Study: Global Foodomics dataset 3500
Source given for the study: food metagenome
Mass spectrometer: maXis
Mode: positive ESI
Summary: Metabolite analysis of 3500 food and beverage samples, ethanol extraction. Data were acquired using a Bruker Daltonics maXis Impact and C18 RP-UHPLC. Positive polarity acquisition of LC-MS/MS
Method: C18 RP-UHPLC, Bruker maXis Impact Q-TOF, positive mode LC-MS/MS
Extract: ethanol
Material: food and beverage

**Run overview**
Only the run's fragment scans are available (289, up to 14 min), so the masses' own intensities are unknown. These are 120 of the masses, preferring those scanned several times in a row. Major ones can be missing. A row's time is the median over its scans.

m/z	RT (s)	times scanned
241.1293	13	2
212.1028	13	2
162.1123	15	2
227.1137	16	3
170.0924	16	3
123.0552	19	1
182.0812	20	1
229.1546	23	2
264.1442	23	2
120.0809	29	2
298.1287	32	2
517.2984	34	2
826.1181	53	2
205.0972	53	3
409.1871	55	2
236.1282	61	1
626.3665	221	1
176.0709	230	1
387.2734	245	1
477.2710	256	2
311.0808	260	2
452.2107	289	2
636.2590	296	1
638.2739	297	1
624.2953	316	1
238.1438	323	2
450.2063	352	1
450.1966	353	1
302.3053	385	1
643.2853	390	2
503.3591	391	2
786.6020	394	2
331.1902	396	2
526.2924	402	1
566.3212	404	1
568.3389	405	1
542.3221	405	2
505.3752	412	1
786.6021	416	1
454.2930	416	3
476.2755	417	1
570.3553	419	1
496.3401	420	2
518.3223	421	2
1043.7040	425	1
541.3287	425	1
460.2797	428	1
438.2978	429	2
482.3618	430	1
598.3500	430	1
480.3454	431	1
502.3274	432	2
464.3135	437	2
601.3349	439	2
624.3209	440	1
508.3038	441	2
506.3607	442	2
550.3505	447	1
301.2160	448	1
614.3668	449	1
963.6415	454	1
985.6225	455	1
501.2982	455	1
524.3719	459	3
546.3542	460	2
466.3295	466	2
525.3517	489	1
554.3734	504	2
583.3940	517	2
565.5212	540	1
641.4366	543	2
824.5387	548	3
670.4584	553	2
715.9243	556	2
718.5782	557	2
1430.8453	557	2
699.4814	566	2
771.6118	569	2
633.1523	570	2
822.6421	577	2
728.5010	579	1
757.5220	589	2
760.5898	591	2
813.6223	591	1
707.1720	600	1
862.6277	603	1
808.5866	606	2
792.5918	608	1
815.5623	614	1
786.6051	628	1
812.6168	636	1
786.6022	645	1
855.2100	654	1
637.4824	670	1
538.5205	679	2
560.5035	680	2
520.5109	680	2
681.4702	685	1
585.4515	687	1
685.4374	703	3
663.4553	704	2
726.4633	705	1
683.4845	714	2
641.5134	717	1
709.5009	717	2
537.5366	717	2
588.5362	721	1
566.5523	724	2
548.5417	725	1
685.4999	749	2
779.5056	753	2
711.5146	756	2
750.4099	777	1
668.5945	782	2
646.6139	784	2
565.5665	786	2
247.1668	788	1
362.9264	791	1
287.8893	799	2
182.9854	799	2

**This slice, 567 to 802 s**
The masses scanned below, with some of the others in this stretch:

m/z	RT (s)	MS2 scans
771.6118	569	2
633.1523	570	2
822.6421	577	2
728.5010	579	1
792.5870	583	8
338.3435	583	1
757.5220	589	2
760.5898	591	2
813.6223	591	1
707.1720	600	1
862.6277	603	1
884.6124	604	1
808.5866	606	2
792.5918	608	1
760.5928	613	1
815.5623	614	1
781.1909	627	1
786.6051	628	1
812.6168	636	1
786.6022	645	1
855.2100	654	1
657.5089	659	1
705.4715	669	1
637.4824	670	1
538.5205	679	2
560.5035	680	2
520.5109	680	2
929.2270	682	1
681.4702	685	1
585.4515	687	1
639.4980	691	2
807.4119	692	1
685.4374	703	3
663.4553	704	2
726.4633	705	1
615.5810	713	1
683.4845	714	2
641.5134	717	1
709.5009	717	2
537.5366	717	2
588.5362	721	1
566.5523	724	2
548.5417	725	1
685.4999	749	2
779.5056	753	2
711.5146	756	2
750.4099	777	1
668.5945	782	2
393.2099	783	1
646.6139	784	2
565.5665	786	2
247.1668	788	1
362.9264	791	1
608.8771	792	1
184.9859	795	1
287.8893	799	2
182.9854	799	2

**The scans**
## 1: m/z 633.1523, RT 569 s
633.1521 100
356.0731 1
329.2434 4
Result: Reads as siloxane background ion. This scan alone may not settle the call. Estimated probability 0.93.

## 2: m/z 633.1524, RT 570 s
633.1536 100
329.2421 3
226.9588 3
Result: Reads as siloxane background ion. This scan alone may not settle the call. Estimated probability 0.93.

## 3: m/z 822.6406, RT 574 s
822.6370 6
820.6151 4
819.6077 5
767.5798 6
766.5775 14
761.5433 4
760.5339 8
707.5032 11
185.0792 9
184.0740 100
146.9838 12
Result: Likely formula C48H88NO7P ([M+H]+, ion C48H89NO7P+). Estimated probability 0.85.
Annotated peaks:
146.9838 = C4H4O4P+
184.0740 = C5H15NO4P+
707.5032 = C41H72O7P+
766.5775 = C44H81NO7P+
822.6370 = C48H89NO7P+ (precursor)

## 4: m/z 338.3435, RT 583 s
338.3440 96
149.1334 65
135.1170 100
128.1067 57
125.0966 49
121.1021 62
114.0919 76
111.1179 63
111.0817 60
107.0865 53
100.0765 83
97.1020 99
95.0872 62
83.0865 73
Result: Tentatively the lipid FA 22:1 amide (C22H43NO, [M+H]+). Estimated probability 0.51.
Annotated peaks:
83.0865 = C6H11+
97.1020 = C7H13+
100.0765 = C5H10NO+
107.0865 = C8H11+
111.0817 = C7H11O+
111.1179 = C8H15+
114.0919 = C6H12NO+
121.1021 = C9H13+
125.0966 = C8H13O+
128.1067 = C7H14NO+
135.1170 = C10H15+
149.1334 = C11H17+
338.3440 = C22H44NO+ (precursor)

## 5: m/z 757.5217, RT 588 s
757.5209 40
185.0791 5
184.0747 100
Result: Tentative composition C41H75NO9P+. What was isolated is the M+1 isotope of that ion. Estimated probability 0.86.

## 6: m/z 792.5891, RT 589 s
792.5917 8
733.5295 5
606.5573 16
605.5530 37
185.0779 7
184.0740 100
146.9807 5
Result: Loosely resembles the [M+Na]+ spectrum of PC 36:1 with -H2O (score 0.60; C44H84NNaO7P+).

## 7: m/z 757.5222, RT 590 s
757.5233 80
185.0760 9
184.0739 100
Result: Tentative composition C41H75NO9P+. What was isolated is the M+1 isotope of that ion. Estimated probability 0.86.

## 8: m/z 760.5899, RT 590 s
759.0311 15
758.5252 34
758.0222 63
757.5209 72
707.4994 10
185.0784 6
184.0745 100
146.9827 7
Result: Lipid PC 34:1 (C42H82NO8P, [M+H]+); chains and positions are not fixed. Some main peaks are unassigned, so the spectrum may be mixed.

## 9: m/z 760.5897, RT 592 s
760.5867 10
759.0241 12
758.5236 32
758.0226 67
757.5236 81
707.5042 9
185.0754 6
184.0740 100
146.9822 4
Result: Lipid PC 34:1 (C42H82NO8P, [M+H]+); chains and positions are not fixed. Some main peaks are unassigned, so the spectrum may be mixed.

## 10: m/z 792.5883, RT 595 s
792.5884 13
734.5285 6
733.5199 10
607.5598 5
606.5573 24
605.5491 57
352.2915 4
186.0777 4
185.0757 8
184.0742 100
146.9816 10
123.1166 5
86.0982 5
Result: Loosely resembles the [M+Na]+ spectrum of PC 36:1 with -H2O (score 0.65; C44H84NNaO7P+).

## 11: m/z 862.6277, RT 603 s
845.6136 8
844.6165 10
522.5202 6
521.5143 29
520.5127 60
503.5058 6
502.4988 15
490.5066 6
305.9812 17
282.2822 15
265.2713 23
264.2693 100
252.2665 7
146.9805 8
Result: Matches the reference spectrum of Hex2Cer 18:1;O2/16:0: C46H87NO13, ion [M+H]+. Double-bond positions are not determined.
Annotated peaks:
264.2693 = C18H34N+
502.4988 = C34H64NO+
520.5127 = C34H66NO2+
844.6165 = C46H86NO12+

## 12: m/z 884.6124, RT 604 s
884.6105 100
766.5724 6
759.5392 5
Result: Appears at about the same time as scan 11, and together they fit one molecule, C46H87NO13, as [M+H]+ there and [M+Na]+ here. Probably Hex2Cer 34:1;O2, C46H87NO13, as [M+Na]+. This scan alone may not settle the call. Estimated probability 0.72.
Annotated peaks:
766.5724 = C40H80NO12+
884.6105 = C46H87NNaO13+ (precursor)

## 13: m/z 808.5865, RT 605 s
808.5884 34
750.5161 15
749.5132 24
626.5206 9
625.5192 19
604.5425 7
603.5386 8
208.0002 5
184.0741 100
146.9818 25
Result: Tentative composition C44H84NNaO8P+. This ion alone may not settle the call. Estimated probability 0.58.
Annotated peaks:
146.9818 = C2H5NaO4P+
749.5132 = C41H75NaO8P+
750.5161 = C41H76NaO8P+•
808.5884 = C44H84NNaO8P+ (precursor)

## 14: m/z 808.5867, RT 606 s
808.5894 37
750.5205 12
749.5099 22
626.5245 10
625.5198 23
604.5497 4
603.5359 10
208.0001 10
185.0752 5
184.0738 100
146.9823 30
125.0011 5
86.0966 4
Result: Tentative composition C44H84NNaO8P+. This ion alone may not settle the call. Estimated probability 0.72.
Annotated peaks:
86.0966 = C5H12N+
125.0011 = C2H6O4P+
146.9823 = C2H5NaO4P+
749.5099 = C41H75NaO8P+
750.5205 = C41H76NaO8P+•
808.5894 = C44H84NNaO8P+ (precursor)

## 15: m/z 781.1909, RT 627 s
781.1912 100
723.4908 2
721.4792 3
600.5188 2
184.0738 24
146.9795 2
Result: Reads as siloxane background ion. This scan alone may not settle the call. Estimated probability 0.93.

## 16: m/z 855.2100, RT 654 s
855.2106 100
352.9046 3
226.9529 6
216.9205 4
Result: Reads as siloxane background ion. This scan alone may not settle the call. Estimated probability 0.93.

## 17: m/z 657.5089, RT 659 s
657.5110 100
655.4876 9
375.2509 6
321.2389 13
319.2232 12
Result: Tentative composition C39H70NaO6+.
Annotated peaks:
319.2232 = C18H32NaO3+
321.2389 = C18H34NaO3+
375.2509 = C21H36NaO4+
657.5110 = C39H70NaO6+ (precursor)

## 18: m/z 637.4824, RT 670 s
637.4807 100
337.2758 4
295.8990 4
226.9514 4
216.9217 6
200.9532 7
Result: Tentative composition C39H66NaO5+. This scan alone may not settle the call.

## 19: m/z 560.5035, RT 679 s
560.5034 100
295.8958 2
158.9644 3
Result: Tentative composition C36H66NO3+. This scan alone may not settle the call.

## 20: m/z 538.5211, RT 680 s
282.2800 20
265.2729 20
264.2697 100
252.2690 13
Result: The fragments point to ceramide: Cer 18:1;O2/16:0, C34H67NO3, [M+H]+.
Annotated peaks:
252.2690 = C17H34N+
264.2697 = C18H34N+
282.2800 = C18H36NO+

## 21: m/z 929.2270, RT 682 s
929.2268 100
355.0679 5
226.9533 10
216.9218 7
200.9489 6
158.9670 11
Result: Reads as siloxane background ion. This scan alone may not settle the call. Estimated probability 0.93.

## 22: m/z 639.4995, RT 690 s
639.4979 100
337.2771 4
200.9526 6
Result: Tentative composition C41H67O5+. This scan alone may not settle the call.

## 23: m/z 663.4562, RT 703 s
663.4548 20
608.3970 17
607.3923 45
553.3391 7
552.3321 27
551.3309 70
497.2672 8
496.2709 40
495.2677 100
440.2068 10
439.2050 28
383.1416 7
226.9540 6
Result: Tris(2,4-di-tert-butylphenyl)phosphate, C42H63O4P, [M+H]+, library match (level 2). SMILES CC(C)(C)c1ccc(OP(=O)(Oc2ccc(C(C)(C)C)cc2C(C)(C)C)Oc2ccc(C(C)(C)C)cc2C(C)(C)C)c(C(C)(C)C)c1.
Annotated peaks:
383.1416 = C22H24O4P+
439.2050 = C26H32O4P+
495.2677 = C30H40O4P+
551.3309 = C34H48O4P+
607.3923 = C38H56O4P+
663.4548 = C42H64O4P+ (precursor)

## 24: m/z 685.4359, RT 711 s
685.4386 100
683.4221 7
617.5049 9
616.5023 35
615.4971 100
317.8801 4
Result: Comes out with scan 23, and the two masses fit one molecule, C42H63O4P, as [M+H]+ there and [M+Na]+ here. That would make the ion C42H63NaO4P+.

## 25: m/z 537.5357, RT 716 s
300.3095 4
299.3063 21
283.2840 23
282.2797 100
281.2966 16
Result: Tentatively N-[2-(hexadecanoylamino)ethyl]hexadecanamide, CCCCCCCCCCCCCCCC(=O)NCCNC(=O)CCCCCCCCCCCCCCC or a related isomer (C34H68N2O2, [M+H]+). Estimated probability 0.68.
Annotated peaks:
281.2966 = C18H37N2+
282.2797 = C18H36NO+
299.3063 = C18H39N2O+

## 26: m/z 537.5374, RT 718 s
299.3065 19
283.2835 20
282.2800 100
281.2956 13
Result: Tentatively N-[2-(hexadecanoylamino)ethyl]hexadecanamide, CCCCCCCCCCCCCCCC(=O)NCCNC(=O)CCCCCCCCCCCCCCC or a related isomer (C34H68N2O2, [M+H]+). Estimated probability 0.68. Likely class: Fatty Acyls.
Annotated peaks:
281.2956 = C18H37N2+
282.2800 = C18H36NO+
299.3065 = C18H39N2O+

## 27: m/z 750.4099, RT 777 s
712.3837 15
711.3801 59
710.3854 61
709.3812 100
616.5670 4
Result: Candidate ion formulas, none certain: C39H60NO13+ 0.08.

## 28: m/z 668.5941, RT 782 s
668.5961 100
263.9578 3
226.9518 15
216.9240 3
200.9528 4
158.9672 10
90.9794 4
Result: Composition C42H79NNaO3+; not identified further. This ion alone may not settle the call.

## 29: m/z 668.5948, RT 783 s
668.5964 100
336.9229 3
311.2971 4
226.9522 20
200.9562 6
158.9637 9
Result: Composition C42H79NNaO3+; not identified further. This ion alone may not settle the call.

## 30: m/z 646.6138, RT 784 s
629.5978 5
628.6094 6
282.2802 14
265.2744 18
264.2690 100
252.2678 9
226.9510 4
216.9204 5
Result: Cer 18:1;O2/24:2, C42H79NO3, [M+H]+; ceramide by its class-specific fragments.
Annotated peaks:
252.2678 = C17H34N+
264.2690 = C18H34N+
282.2802 = C18H36NO+

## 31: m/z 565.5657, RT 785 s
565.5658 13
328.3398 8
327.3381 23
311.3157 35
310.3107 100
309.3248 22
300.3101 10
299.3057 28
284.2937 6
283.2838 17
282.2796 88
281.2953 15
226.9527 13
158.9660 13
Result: Tentatively N-[2-(hexadecanoylamino)ethyl]octadecanamide, CCCCCCCCCCCCCCCCCC(=O)NCCNC(=O)CCCCCCCCCCCCCCC or a related isomer (C36H72N2O2, [M+H]+). Estimated probability 0.55.
Annotated peaks:
281.2953 = C18H37N2+
282.2796 = C18H36NO+
284.2937 = C18H38NO+
299.3057 = C18H39N2O+
310.3107 = C20H40NO+
327.3381 = C20H43N2O+
565.5658 = C36H73N2O2+ (precursor)

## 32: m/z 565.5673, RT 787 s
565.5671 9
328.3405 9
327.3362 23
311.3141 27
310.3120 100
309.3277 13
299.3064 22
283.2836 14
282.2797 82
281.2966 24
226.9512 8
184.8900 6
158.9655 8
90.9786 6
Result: Tentatively N-[2-(hexadecanoylamino)ethyl]octadecanamide, CCCCCCCCCCCCCCCCCC(=O)NCCNC(=O)CCCCCCCCCCCCCCC or a related isomer (C36H72N2O2, [M+H]+). Estimated probability 0.55.
Annotated peaks:
281.2966 = C18H37N2+
282.2797 = C18H36NO+
299.3064 = C18H39N2O+
309.3277 = C20H41N2+
310.3120 = C20H40NO+
327.3362 = C20H43N2O+
565.5671 = C36H73N2O2+ (precursor)

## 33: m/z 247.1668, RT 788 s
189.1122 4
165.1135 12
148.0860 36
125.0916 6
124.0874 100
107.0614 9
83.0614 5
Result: Tentative composition C12H19N6+. Estimated probability 0.74.
Annotated peaks:
83.0614 = C4H7N2+
107.0614 = C6H7N2+
124.0874 = C6H10N3+
165.1135 = C8H13N4+

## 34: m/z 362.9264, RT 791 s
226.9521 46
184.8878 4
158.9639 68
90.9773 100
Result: Reads as salt cluster ion. Estimated probability 0.80.

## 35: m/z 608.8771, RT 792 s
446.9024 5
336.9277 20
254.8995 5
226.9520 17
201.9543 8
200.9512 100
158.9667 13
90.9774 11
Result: Reads as inorganic or metal-containing ion. Estimated probability 0.80.

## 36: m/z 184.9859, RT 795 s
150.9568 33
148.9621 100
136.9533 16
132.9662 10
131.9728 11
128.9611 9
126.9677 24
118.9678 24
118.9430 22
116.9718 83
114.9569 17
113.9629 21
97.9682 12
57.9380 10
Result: Reads as inorganic or metal-containing ion. Estimated probability 0.80.

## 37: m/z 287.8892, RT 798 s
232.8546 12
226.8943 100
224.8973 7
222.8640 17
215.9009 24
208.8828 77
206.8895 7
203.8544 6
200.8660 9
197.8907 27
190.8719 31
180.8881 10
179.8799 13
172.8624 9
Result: Reads as inorganic or metal-containing ion. Estimated probability 0.80.

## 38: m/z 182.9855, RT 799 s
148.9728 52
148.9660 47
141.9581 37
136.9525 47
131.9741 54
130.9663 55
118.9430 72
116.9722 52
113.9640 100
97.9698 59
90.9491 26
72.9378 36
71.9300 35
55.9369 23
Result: Reads as inorganic or metal-containing ion. Estimated probability 0.80.

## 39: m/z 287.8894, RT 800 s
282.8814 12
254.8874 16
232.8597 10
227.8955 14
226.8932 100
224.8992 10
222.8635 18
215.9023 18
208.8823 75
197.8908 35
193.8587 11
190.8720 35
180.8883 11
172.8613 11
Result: Reads as inorganic or metal-containing ion. Estimated probability 0.80.

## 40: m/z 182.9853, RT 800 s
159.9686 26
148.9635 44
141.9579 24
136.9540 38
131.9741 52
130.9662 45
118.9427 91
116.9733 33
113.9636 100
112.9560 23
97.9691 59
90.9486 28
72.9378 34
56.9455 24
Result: Reads as inorganic or metal-containing ion. Estimated probability 0.80.

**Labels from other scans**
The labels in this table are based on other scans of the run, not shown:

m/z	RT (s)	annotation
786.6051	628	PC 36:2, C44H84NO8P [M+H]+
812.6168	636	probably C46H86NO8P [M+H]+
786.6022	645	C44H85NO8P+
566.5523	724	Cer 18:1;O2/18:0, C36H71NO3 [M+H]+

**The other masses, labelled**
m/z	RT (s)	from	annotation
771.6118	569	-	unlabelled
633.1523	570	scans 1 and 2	probably a siloxane background ion
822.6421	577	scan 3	probably C48H88NO7P [M+H]+
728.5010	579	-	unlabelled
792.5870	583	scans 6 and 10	unlabelled
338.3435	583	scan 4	tentatively FA 22:1 amide, C22H43NO [M+H]+, usually a lab contaminant
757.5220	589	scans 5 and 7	perhaps an isotope peak of C41H75NO9P+
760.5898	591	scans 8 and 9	likely PC 34:1, C42H82NO8P [M+H]+ (the spectrum may be mixed)
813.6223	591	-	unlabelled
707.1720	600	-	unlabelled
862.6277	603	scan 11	putatively Hex2Cer 18:1;O2/16:0, C46H87NO13 [M+H]+
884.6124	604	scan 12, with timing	probably [M+Na]+ of the molecule that gives 862.6277 (putatively Hex2Cer 18:1;O2/16:0)
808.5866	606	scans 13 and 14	tentatively C44H84NNaO8P+
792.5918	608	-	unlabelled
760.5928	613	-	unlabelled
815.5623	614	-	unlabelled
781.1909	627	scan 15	probably a siloxane background ion
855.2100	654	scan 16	probably a siloxane background ion
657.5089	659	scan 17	tentatively C39H70NaO6+
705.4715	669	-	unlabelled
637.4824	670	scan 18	tentatively C39H66NaO5+
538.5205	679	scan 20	Cer 18:1;O2/16:0, C34H67NO3 [M+H]+
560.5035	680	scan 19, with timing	tentatively C36H66NO3+, though it may just be [M+Na]+ of the molecule that gives 538.5205 (Cer 18:1;O2/16:0)
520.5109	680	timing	probably [M+H-H2O]+ of the molecule that gives 538.5205 (Cer 18:1;O2/16:0)
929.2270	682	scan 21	probably a siloxane background ion
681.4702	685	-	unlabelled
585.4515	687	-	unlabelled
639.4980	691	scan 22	tentatively C41H67O5+
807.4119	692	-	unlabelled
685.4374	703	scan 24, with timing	probably [M+Na]+ of the molecule that gives 663.4553 (putatively Tris(2,4-di-tert-butylphenyl)phosphate), usually a lab contaminant
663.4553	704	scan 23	putatively Tris(2,4-di-tert-butylphenyl)phosphate, C42H63O4P [M+H]+, usually a lab contaminant
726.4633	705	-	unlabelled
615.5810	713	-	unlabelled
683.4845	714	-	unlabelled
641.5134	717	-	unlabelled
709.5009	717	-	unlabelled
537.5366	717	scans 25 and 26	tentatively N-[2-(hexadecanoylamino)ethyl]hexadecanamide or an isomer, C34H68N2O2 [M+H]+, usually a lab contaminant
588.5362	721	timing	probably [M+Na]+ of the molecule that gives 566.5523 (Cer 18:1;O2/18:0)
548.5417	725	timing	probably [M+H-H2O]+ of the molecule that gives 566.5523 (Cer 18:1;O2/18:0)
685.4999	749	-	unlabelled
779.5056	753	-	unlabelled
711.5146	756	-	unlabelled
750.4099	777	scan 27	unlabelled
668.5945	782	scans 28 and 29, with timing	probably [M+Na]+ of the molecule that gives 646.6139 (Cer 18:1;O2/24:2)
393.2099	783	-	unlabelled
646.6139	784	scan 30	Cer 18:1;O2/24:2, C42H79NO3 [M+H]+
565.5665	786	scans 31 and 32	tentatively N-[2-(hexadecanoylamino)ethyl]octadecanamide or an isomer, C36H72N2O2 [M+H]+, usually a lab contaminant
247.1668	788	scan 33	tentatively C12H19N6+
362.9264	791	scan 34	probably a salt cluster ion
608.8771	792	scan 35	probably an inorganic or metal-containing ion
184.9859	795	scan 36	probably an inorganic or metal-containing ion
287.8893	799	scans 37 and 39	probably an inorganic or metal-containing ion
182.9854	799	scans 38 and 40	probably an inorganic or metal-containing ion

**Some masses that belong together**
- At 603 s, 2 masses probably come from one molecule, putatively Hex2Cer 18:1;O2/16:0 (C46H87NO13): 862.6277 [M+H]+ and 884.6124 [M+Na]+.
- At 679 s, 2 masses probably come from one molecule, Cer 18:1;O2/16:0 (C34H67NO3): 538.5205 [M+H]+ and 520.5109 [M+H-H2O]+.
- At 704 s, 2 masses probably come from one molecule, putatively Tris(2,4-di-tert-butylphenyl)phosphate (C42H63O4P), usually a lab contaminant: 663.4553 [M+H]+ and 685.4374 [M+Na]+.
- At 724 s, 3 masses probably come from one molecule, Cer 18:1;O2/18:0 (C36H71NO3): 566.5523 [M+H]+, 588.5362 [M+Na]+ and 548.5417 [M+H-H2O]+.
- At 784 s, 2 masses probably come from one molecule, Cer 18:1;O2/24:2 (C42H79NO3): 646.6139 [M+H]+ and 668.5945 [M+Na]+.